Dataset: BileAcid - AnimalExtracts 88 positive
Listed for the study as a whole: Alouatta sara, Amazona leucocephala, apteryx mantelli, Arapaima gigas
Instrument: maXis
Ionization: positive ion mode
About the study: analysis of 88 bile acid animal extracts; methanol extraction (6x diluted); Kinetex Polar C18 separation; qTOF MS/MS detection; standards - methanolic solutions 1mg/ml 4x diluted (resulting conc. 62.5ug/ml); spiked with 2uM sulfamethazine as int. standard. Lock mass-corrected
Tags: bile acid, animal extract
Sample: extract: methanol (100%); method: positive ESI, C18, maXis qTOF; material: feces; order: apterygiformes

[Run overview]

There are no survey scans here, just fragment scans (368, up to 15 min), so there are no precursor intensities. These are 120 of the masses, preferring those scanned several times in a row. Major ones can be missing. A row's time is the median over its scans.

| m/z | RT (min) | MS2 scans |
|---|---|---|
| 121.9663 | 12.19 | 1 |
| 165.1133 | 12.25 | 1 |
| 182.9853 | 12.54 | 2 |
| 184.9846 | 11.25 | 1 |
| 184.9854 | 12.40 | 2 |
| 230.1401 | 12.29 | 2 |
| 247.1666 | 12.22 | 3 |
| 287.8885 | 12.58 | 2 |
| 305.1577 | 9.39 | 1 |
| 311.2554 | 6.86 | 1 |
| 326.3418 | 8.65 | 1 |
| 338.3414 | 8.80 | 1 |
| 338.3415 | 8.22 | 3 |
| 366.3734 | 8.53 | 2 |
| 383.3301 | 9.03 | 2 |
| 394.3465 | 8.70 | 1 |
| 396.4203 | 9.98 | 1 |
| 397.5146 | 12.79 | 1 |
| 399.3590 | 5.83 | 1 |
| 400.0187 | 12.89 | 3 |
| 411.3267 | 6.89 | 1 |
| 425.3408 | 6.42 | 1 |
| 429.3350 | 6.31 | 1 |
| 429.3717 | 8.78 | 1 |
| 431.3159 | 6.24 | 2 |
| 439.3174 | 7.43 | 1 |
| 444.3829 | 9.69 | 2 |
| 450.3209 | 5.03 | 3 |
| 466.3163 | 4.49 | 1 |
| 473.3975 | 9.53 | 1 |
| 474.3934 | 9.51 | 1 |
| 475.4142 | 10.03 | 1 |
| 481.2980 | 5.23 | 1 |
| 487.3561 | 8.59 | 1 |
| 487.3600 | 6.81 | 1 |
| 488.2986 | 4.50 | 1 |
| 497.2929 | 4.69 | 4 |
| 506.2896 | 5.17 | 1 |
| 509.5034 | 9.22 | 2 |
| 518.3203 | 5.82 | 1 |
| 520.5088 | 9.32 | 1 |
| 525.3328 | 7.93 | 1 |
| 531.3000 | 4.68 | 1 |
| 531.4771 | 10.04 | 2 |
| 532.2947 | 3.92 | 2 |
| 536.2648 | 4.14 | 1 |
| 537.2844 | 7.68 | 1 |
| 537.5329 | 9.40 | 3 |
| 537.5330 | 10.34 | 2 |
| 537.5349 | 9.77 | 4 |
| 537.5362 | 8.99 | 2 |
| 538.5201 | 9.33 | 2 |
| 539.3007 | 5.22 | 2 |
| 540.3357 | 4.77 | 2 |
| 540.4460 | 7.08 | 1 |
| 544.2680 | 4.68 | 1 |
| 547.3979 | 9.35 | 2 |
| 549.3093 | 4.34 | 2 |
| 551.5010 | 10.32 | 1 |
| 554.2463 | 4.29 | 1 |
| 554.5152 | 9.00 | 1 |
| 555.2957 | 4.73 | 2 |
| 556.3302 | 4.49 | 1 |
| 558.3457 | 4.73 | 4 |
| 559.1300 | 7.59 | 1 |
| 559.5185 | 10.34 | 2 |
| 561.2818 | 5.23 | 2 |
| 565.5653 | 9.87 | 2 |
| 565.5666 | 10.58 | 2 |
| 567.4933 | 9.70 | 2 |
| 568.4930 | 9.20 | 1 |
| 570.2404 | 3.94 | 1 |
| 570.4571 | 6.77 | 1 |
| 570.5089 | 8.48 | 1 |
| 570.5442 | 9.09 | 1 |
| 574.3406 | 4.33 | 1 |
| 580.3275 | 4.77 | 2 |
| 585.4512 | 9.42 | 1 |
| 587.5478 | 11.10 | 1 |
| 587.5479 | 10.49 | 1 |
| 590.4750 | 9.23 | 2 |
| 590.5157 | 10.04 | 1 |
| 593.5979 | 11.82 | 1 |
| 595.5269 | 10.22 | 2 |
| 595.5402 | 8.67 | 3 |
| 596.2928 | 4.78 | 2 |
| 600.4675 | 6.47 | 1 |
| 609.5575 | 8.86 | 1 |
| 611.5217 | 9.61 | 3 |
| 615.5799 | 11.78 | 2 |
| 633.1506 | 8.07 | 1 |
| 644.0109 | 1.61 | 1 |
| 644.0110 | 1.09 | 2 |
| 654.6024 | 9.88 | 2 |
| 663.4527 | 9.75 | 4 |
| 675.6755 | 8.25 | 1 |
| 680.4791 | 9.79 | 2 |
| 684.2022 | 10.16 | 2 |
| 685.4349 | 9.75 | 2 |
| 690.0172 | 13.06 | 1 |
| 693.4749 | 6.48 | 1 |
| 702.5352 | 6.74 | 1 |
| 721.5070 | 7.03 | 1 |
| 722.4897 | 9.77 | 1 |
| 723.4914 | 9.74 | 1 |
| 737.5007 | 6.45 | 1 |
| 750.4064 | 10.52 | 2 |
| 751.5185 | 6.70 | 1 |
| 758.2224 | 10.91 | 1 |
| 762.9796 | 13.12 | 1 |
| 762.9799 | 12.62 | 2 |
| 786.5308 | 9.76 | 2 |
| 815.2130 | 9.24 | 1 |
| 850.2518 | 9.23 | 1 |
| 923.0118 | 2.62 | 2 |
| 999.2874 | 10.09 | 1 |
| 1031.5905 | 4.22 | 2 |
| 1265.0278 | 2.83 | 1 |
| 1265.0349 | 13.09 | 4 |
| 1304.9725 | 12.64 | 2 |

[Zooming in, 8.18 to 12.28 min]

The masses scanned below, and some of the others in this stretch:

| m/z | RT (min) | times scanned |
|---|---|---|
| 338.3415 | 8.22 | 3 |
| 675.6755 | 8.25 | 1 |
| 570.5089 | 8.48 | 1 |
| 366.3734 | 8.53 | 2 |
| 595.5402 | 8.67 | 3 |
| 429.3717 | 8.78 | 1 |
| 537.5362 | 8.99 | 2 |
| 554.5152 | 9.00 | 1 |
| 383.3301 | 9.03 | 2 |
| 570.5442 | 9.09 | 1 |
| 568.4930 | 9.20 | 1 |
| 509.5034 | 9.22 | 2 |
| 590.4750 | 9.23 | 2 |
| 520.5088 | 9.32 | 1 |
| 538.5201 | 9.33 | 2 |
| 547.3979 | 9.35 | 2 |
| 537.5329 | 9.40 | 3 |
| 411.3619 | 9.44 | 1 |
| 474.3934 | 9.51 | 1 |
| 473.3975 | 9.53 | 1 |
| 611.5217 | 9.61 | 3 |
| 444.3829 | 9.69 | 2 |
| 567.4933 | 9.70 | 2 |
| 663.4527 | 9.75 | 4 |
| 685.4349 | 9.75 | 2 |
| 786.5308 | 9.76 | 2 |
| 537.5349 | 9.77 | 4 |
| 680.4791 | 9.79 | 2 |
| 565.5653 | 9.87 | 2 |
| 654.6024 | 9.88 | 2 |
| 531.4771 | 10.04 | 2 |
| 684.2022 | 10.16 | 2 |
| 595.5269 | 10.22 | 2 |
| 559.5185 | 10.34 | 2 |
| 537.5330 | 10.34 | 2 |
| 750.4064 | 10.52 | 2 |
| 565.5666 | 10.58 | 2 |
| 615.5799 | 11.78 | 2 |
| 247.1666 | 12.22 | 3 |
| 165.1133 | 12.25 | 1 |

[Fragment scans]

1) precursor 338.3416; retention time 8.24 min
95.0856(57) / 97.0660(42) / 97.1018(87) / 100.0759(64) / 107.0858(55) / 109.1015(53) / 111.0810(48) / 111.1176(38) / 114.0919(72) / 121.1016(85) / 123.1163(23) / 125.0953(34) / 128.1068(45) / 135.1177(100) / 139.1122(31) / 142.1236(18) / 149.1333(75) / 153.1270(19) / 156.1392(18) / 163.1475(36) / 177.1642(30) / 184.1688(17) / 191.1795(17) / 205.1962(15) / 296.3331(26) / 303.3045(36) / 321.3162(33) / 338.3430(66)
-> C22H43NO, seen as [M+H]+: FA 22:1 amide. Compound class: fatty acid amide.
Assigned peaks: 95.0856 C7H11+; 97.1018 C7H13+; 100.0759 C5H10NO+; 107.0858 C8H11+; 109.1015 C8H13+; 111.1176 C8H15+; 114.0919 C6H12NO+; 121.1016 C9H13+; 123.1163 C9H15+; 125.0953 C8H13O+; 128.1068 C7H14NO+; 135.1177 C10H15+; 139.1122 C9H15O+; 142.1236 C8H16NO+; 149.1333 C11H17+; 153.1270 C10H17O+; 156.1392 C9H18NO+; 163.1475 C12H19+; 177.1642 C13H21+; 184.1688 C11H22NO+; 303.3045 C22H39+ (loss of H2O + NH3); 321.3162 C22H41O+ (loss of NH3); 338.3430 C22H44NO+ precursor

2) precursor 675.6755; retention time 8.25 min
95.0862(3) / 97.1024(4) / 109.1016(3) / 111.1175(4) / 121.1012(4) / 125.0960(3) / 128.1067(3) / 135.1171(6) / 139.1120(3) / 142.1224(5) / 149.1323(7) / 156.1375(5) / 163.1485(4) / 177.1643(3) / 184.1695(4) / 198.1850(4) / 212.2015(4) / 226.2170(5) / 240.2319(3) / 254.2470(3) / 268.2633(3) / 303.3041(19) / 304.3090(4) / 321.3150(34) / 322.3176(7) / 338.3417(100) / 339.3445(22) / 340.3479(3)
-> Elutes with scan 1, and together they fit one molecule, C22H43NO, as [M+H]+ there and [2M+H]+ here. That would make the ion C44H87N2O2+.
Assigned peaks: 111.1175 C8H15+; 121.1012 C9H13+; 135.1171 C10H15+; 142.1224 C8H16NO+; 149.1323 C11H17+; 156.1375 C9H18NO+; 163.1485 C12H19+; 184.1695 C11H22NO+; 198.1850 C12H24NO+; 226.2170 C14H28NO+; 303.3041 C22H39+; 321.3150 C22H41O+; 338.3417 C22H44NO+

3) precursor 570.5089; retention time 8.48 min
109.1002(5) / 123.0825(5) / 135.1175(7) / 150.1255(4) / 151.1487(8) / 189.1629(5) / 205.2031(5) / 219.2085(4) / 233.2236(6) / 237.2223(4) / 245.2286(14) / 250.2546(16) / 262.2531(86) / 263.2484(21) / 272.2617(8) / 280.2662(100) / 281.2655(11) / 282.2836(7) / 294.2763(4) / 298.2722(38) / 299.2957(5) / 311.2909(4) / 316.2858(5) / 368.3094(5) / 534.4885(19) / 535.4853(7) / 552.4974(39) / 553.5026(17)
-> Best ion formula, uncertain: C34H68NO5+. The call may need more than this one scan.

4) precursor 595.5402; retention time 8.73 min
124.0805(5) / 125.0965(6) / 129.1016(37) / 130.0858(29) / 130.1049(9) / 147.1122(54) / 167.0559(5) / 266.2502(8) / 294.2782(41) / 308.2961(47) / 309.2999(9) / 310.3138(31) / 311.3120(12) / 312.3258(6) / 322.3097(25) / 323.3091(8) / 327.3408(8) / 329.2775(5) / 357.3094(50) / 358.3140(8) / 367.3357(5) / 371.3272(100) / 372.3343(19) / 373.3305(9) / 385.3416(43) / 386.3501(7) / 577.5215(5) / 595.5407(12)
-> [M+H]+ of C36H70N2O4; a weak lead is 6-(hexadecanoylamino)-2-(tetradecanoylamino)hexanoic acid, CCCCCCCCCCCCCCCC(=O)NCCCCC(NC(=O)CCCCCCCCCCCCC)C(=O)O or something close to it. (p = 0.50). Likely class: Carboxylic acids and derivatives.
Assigned peaks: 125.0965 C8H13O+; 129.1016 C6H13N2O+; 130.0858 C6H12NO2+; 147.1122 C6H15N2O2+; 294.2782 C19H36NO+; 308.2961 C20H38NO+; 312.3258 C20H42NO+; 322.3097 C21H40NO+; 371.3272 C21H43N2O3+; 385.3416 C22H45N2O3+; 595.5407 C36H71N2O4+ precursor
Ranked candidates for C36H70N2O4 [M+H]+: 6-(hexadecanoylamino)-2-(tetradecanoylamino)hexanoic acid, CCCCCCCCCCCCCCCC(=O)NCCCCC(NC(=O)CCCCCCCCCCCCC)C(=O)O, p=34%; 2-(hexadecanoylamino)-6-(tetradecanoylamino)hexanoic acid, CCCCCCCCCCCCCCCC(=O)NC(CCCCNC(=O)CCCCCCCCCCCCC)C(=O)O, p=34%; 6-(dodecanoylamino)-2-(octadecanoylamino)hexanoic acid, CCCCCCCCCCCCCCCCCC(=O)NC(CCCCNC(=O)CCCCCCCCCCC)C(=O)O, p=3%; other, p=29%

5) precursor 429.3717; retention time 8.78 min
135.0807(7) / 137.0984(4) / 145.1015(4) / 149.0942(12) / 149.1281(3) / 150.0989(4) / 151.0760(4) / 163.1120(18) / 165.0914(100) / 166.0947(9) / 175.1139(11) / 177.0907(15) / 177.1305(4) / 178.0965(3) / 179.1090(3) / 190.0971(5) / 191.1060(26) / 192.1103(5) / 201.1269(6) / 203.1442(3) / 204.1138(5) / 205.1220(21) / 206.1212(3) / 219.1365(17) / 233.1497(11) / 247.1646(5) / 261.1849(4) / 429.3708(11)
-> Ion formula C29H49O2+; adduct and structure open. (p = 0.98). Likely class: Prenol lipids.
Assigned peaks: 135.0807 C9H11O+; 151.0760 C9H11O2+; 163.1120 C11H15O+; 165.0914 C10H13O2+; 177.0907 C11H13O2+; 191.1060 C12H15O2+; 201.1269 C14H17O+; 205.1220 C13H17O2+; 261.1849 C17H25O2+; 429.3708 C29H49O2+ precursor
Ranked candidates for C29H48O2 [M+H]+: Cc1c(C)c2c(c(C)c1O)CCC(C)(C=CCC(C)CCCC(C)CCCC(C)C)O2, p=26%; other, p=74%

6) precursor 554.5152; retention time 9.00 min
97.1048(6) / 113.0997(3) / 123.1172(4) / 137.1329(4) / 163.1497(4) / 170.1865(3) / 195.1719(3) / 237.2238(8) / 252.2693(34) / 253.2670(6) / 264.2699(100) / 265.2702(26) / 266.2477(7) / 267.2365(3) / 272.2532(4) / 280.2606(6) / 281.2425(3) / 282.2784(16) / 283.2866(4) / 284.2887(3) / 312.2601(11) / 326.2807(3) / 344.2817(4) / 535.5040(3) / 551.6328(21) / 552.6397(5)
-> A weak lead: Cer 34:1;O3, C34H67NO4, [M+H]+. (p = 0.53).
Assigned peaks: 123.1172 C9H15+; 252.2693 C17H34N+; 264.2699 C18H34N+; 266.2477 C17H32NO+; 282.2784 C18H36NO+

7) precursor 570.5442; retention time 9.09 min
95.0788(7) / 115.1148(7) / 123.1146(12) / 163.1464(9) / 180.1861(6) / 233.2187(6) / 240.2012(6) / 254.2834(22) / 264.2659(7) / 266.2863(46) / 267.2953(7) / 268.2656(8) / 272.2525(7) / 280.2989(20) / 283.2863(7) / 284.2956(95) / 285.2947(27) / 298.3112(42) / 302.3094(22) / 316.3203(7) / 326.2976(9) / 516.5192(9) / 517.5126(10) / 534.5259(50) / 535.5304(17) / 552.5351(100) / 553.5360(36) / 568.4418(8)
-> A weak lead: Cer 35:0;O3, C35H71NO4, [M+H]+. (p = 0.51).
Assigned peaks: 254.2834 C17H36N+; 280.2989 C19H38N+; 284.2956 C18H38NO+; 298.3112 C19H40NO+; 316.3203 C19H42NO2+; 534.5259 C35H68NO2+ (loss of 2 H2O); 552.5351 C35H70NO3+ (loss of H2O)

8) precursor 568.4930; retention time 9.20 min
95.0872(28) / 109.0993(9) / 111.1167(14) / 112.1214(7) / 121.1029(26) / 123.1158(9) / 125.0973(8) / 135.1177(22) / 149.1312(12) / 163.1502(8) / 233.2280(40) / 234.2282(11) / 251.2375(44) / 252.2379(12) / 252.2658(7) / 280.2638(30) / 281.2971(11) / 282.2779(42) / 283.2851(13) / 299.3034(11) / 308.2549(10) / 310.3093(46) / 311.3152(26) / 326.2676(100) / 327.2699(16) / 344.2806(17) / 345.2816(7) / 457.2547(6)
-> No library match. Formula: undetermined. Small ions: 111.1167 C8H15+.

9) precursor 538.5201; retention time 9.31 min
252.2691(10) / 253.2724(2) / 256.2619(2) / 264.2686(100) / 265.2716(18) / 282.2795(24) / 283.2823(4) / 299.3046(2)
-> ceramide; Cer 18:1;O2/16:0; C34H67NO3; [M+H]+.
Assigned peaks: 252.2691 C17H34N+; 264.2686 C18H34N+; 282.2795 C18H36NO+

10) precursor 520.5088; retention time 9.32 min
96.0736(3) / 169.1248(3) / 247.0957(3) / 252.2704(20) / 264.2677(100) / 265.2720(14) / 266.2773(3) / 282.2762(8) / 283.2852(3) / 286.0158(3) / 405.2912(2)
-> The fragments point to ceramide: Cer 18:1;O2/16:0, C34H67NO3, [M+H-H2O]+. Double-bond positions are not determined.
Assigned peaks: 264.2677 C18H34N+

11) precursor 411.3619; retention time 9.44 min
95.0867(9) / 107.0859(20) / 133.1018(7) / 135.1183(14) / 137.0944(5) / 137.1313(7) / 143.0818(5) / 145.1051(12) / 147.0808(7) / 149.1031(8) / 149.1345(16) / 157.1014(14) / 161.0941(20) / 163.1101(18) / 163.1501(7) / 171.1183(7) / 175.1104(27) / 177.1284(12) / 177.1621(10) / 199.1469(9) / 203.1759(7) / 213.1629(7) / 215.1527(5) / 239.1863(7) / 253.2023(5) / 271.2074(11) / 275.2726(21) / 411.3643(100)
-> Ion formula C29H47O+; adduct and structure open.

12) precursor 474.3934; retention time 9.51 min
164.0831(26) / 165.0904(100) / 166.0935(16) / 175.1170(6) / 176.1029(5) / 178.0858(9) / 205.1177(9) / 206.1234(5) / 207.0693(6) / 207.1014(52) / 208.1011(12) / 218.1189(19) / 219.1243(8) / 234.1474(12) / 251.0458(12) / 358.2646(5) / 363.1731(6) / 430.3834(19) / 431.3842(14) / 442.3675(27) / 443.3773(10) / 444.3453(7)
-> Best ion formula, uncertain: C30H52NO3+. (p = 0.82). Likely class: Prenol lipids.
Assigned peaks: 164.0831 C10H12O2+•; 165.0904 C10H13O2+; 178.0858 C10H12NO2+; 207.1014 C12H15O3+; 442.3675 C29H48NO2+ (loss of CH4O)

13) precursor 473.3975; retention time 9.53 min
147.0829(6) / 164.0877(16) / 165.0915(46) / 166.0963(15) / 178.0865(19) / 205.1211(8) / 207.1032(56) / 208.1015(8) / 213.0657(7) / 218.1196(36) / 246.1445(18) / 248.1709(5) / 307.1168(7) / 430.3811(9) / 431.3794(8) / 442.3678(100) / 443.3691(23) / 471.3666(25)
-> Best ion formula, uncertain: C31H53O3+. Much of the strong signal is not assigned to this ion.

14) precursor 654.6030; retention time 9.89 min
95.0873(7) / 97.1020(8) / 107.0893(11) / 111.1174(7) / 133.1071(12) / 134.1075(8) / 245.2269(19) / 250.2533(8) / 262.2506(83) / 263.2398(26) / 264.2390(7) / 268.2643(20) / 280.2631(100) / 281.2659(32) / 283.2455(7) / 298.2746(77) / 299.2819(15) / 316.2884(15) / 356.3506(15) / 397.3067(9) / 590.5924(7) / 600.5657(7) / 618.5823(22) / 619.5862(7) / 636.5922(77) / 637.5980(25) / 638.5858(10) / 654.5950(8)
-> Likely formula C40H79NO5 ([M+H]+, ion C40H80NO5+). (p = 0.96). Likely class: Sphingolipids.
Assigned peaks: 97.1020 C7H13+; 111.1174 C8H15+; 245.2269 C18H29+; 250.2533 C17H32N+; 268.2643 C17H34NO+; 280.2631 C18H34NO+; 298.2746 C18H36NO2+; 618.5823 C40H76NO3+ (loss of 2 H2O); 636.5922 C40H78NO4+ (loss of H2O)

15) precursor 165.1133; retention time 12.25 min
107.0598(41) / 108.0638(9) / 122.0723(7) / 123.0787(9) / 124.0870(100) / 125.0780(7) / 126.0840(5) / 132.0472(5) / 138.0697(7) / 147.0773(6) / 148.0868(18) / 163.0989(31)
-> Ion formula C8H13N4+; adduct and structure open. (p = 1.00).
Assigned peaks: 107.0598 C6H7N2+ (loss of C2H6N2); 122.0723 C6H8N3+ (loss of C2H5N); 124.0870 C6H10N3+ (loss of C2H3N); 148.0868 C8H10N3+ (loss of NH3)

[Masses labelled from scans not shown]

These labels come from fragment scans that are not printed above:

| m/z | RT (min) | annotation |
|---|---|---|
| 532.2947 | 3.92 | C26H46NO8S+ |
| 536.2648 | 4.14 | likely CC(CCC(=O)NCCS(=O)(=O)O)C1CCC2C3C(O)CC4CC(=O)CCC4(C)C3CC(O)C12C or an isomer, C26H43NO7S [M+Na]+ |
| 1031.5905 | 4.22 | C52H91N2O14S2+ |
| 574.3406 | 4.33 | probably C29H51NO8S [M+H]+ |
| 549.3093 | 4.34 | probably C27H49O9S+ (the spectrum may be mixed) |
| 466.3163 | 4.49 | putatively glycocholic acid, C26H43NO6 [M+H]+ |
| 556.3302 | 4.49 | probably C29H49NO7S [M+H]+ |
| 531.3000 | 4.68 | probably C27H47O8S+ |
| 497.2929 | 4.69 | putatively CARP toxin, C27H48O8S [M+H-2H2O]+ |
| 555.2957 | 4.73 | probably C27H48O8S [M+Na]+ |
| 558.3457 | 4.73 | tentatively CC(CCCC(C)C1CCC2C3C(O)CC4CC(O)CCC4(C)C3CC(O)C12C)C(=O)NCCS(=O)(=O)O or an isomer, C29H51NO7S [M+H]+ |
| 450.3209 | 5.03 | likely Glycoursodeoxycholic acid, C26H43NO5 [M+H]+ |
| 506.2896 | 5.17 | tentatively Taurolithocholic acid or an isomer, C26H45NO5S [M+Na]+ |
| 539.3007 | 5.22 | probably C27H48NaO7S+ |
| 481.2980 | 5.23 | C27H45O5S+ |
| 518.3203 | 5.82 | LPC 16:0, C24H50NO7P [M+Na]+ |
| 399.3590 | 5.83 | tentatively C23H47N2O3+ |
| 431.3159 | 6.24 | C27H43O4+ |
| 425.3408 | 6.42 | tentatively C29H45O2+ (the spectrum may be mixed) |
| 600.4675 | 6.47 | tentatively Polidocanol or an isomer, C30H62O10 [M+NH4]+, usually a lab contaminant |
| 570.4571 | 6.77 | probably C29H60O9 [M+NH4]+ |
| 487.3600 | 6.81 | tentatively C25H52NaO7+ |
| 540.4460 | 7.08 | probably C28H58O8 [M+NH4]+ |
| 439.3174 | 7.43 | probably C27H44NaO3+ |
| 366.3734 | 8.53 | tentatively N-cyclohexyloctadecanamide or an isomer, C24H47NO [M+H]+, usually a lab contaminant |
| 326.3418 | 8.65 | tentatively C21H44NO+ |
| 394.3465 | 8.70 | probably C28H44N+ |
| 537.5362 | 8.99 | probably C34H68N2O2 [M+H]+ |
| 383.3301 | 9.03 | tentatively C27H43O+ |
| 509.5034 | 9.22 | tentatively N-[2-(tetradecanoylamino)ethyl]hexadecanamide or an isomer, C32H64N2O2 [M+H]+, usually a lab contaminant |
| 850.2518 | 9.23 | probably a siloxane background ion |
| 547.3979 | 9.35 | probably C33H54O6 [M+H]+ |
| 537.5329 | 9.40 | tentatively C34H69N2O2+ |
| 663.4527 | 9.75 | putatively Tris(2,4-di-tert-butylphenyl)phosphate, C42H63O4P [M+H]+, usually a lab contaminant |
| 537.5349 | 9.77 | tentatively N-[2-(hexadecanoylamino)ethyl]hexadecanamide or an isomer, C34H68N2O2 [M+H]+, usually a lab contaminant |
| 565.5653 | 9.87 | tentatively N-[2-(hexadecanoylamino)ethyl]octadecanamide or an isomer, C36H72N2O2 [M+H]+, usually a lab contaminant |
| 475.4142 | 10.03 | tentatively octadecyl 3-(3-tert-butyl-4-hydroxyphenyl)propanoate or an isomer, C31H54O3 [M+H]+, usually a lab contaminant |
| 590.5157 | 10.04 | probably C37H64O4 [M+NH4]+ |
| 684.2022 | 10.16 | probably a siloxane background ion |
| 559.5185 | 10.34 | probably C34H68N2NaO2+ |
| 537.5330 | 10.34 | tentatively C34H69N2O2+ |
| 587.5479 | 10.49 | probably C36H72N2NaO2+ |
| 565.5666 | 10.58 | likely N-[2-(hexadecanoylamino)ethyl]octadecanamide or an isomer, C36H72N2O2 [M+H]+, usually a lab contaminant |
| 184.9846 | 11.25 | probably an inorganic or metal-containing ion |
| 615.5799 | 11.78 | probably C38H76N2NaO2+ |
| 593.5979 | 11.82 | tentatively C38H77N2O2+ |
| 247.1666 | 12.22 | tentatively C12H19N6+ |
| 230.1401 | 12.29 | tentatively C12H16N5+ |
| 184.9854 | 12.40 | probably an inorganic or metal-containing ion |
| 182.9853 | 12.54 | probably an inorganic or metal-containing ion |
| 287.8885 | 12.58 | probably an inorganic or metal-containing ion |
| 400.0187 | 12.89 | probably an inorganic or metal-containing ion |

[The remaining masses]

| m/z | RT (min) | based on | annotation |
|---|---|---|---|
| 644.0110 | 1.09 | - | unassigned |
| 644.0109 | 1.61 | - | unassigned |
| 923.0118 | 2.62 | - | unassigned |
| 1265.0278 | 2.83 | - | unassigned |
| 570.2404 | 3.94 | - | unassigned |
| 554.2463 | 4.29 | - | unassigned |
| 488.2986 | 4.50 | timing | probably [M+Na]+ of the molecule that gives 466.3163 (putatively glycocholic acid) |
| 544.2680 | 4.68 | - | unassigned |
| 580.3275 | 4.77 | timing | probably [M+Na]+ of the molecule that gives 558.3457 (C29H51NO7S) |
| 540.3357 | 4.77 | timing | probably [M+H-H2O]+ of the molecule that gives 558.3457 (C29H51NO7S) |
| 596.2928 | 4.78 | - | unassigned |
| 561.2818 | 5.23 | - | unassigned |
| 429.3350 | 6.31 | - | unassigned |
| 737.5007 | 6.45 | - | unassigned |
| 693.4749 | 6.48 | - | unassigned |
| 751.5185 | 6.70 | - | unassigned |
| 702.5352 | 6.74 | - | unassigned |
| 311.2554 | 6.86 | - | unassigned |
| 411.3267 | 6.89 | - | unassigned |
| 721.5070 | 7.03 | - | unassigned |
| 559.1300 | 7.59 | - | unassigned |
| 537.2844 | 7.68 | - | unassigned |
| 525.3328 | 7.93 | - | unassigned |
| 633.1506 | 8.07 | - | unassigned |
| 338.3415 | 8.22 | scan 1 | putatively FA 22:1 amide, C22H43NO [M+H]+, usually a lab contaminant |
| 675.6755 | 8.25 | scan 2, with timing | probably [2M+H]+ of the molecule that gives 338.3415 (putatively FA 22:1 amide), usually a lab contaminant |
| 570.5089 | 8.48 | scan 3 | tentatively C34H68NO5+ |
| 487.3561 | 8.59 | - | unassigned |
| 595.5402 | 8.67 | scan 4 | tentatively 6-(hexadecanoylamino)-2-(tetradecanoylamino)hexanoic acid or an isomer, C36H70N2O4 [M+H]+ |
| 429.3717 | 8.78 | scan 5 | C29H49O2+ |
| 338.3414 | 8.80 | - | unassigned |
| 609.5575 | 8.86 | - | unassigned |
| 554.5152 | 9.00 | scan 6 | tentatively Cer 34:1;O3, C34H67NO4 [M+H]+ |
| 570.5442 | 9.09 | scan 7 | tentatively Cer 35:0;O3, C35H71NO4 [M+H]+ |
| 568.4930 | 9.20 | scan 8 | unassigned |
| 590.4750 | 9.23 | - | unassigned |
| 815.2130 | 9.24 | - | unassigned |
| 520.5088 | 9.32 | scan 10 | Cer 18:1;O2/16:0, C34H67NO3 [M+H-H2O]+ |
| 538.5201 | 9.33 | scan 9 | Cer 18:1;O2/16:0, C34H67NO3 [M+H]+ |
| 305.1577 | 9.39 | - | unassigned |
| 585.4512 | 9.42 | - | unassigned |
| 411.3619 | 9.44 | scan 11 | probably C29H47O+ |
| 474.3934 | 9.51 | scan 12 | tentatively C30H52NO3+ |
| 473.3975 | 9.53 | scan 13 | tentatively C31H53O3+ (the spectrum may be mixed) |
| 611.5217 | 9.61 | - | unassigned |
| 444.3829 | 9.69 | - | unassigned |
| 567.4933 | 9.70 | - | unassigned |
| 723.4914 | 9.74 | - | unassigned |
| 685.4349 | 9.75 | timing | probably [M+Na]+ of the molecule that gives 663.4527 (putatively Tris(2,4-di-tert-butylphenyl)phosphate), usually a lab contaminant |
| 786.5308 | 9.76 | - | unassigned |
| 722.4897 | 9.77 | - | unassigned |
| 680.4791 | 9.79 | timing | probably [M+NH4]+ of the molecule that gives 663.4527 (putatively Tris(2,4-di-tert-butylphenyl)phosphate), usually a lab contaminant |
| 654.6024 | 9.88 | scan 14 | probably C40H79NO5 [M+H]+ |
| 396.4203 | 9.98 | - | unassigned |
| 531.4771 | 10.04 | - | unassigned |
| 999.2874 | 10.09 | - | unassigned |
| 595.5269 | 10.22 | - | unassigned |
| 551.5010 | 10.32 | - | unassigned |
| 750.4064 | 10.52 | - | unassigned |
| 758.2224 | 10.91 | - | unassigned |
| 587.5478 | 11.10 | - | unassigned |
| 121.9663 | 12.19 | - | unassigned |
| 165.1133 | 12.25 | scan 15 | C8H13N4+ |
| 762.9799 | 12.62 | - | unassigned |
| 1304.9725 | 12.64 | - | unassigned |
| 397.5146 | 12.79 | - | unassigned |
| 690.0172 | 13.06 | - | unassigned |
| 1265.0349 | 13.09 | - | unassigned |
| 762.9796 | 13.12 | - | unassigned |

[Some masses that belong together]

- At 4.49 min, 2 masses probably come from one molecule, putatively glycocholic acid (C26H43NO6): 466.3163 [M+H]+ and 488.2986 [M+Na]+.
- At 4.73 min, 3 masses probably come from one molecule, tentatively CC(CCCC(C)C1CCC2C3C(O)CC4CC(O)CCC4(C)C3CC(O)C12C)C(=O)NCCS(=O)(=O)O or an isomer (C29H51NO7S): 558.3457 [M+H]+, 580.3275 [M+Na]+ and 540.3357 [M+H-H2O]+.
- At 8.22 min, 2 masses probably come from one molecule, putatively FA 22:1 amide (C22H43NO), usually a lab contaminant: 338.3415 [M+H]+ and 675.6755 [2M+H]+.
- At 9.75 min, 3 masses probably come from one molecule, putatively Tris(2,4-di-tert-butylphenyl)phosphate (C42H63O4P), usually a lab contaminant: 663.4527 [M+H]+, 685.4349 [M+Na]+ and 680.4791 [M+NH4]+.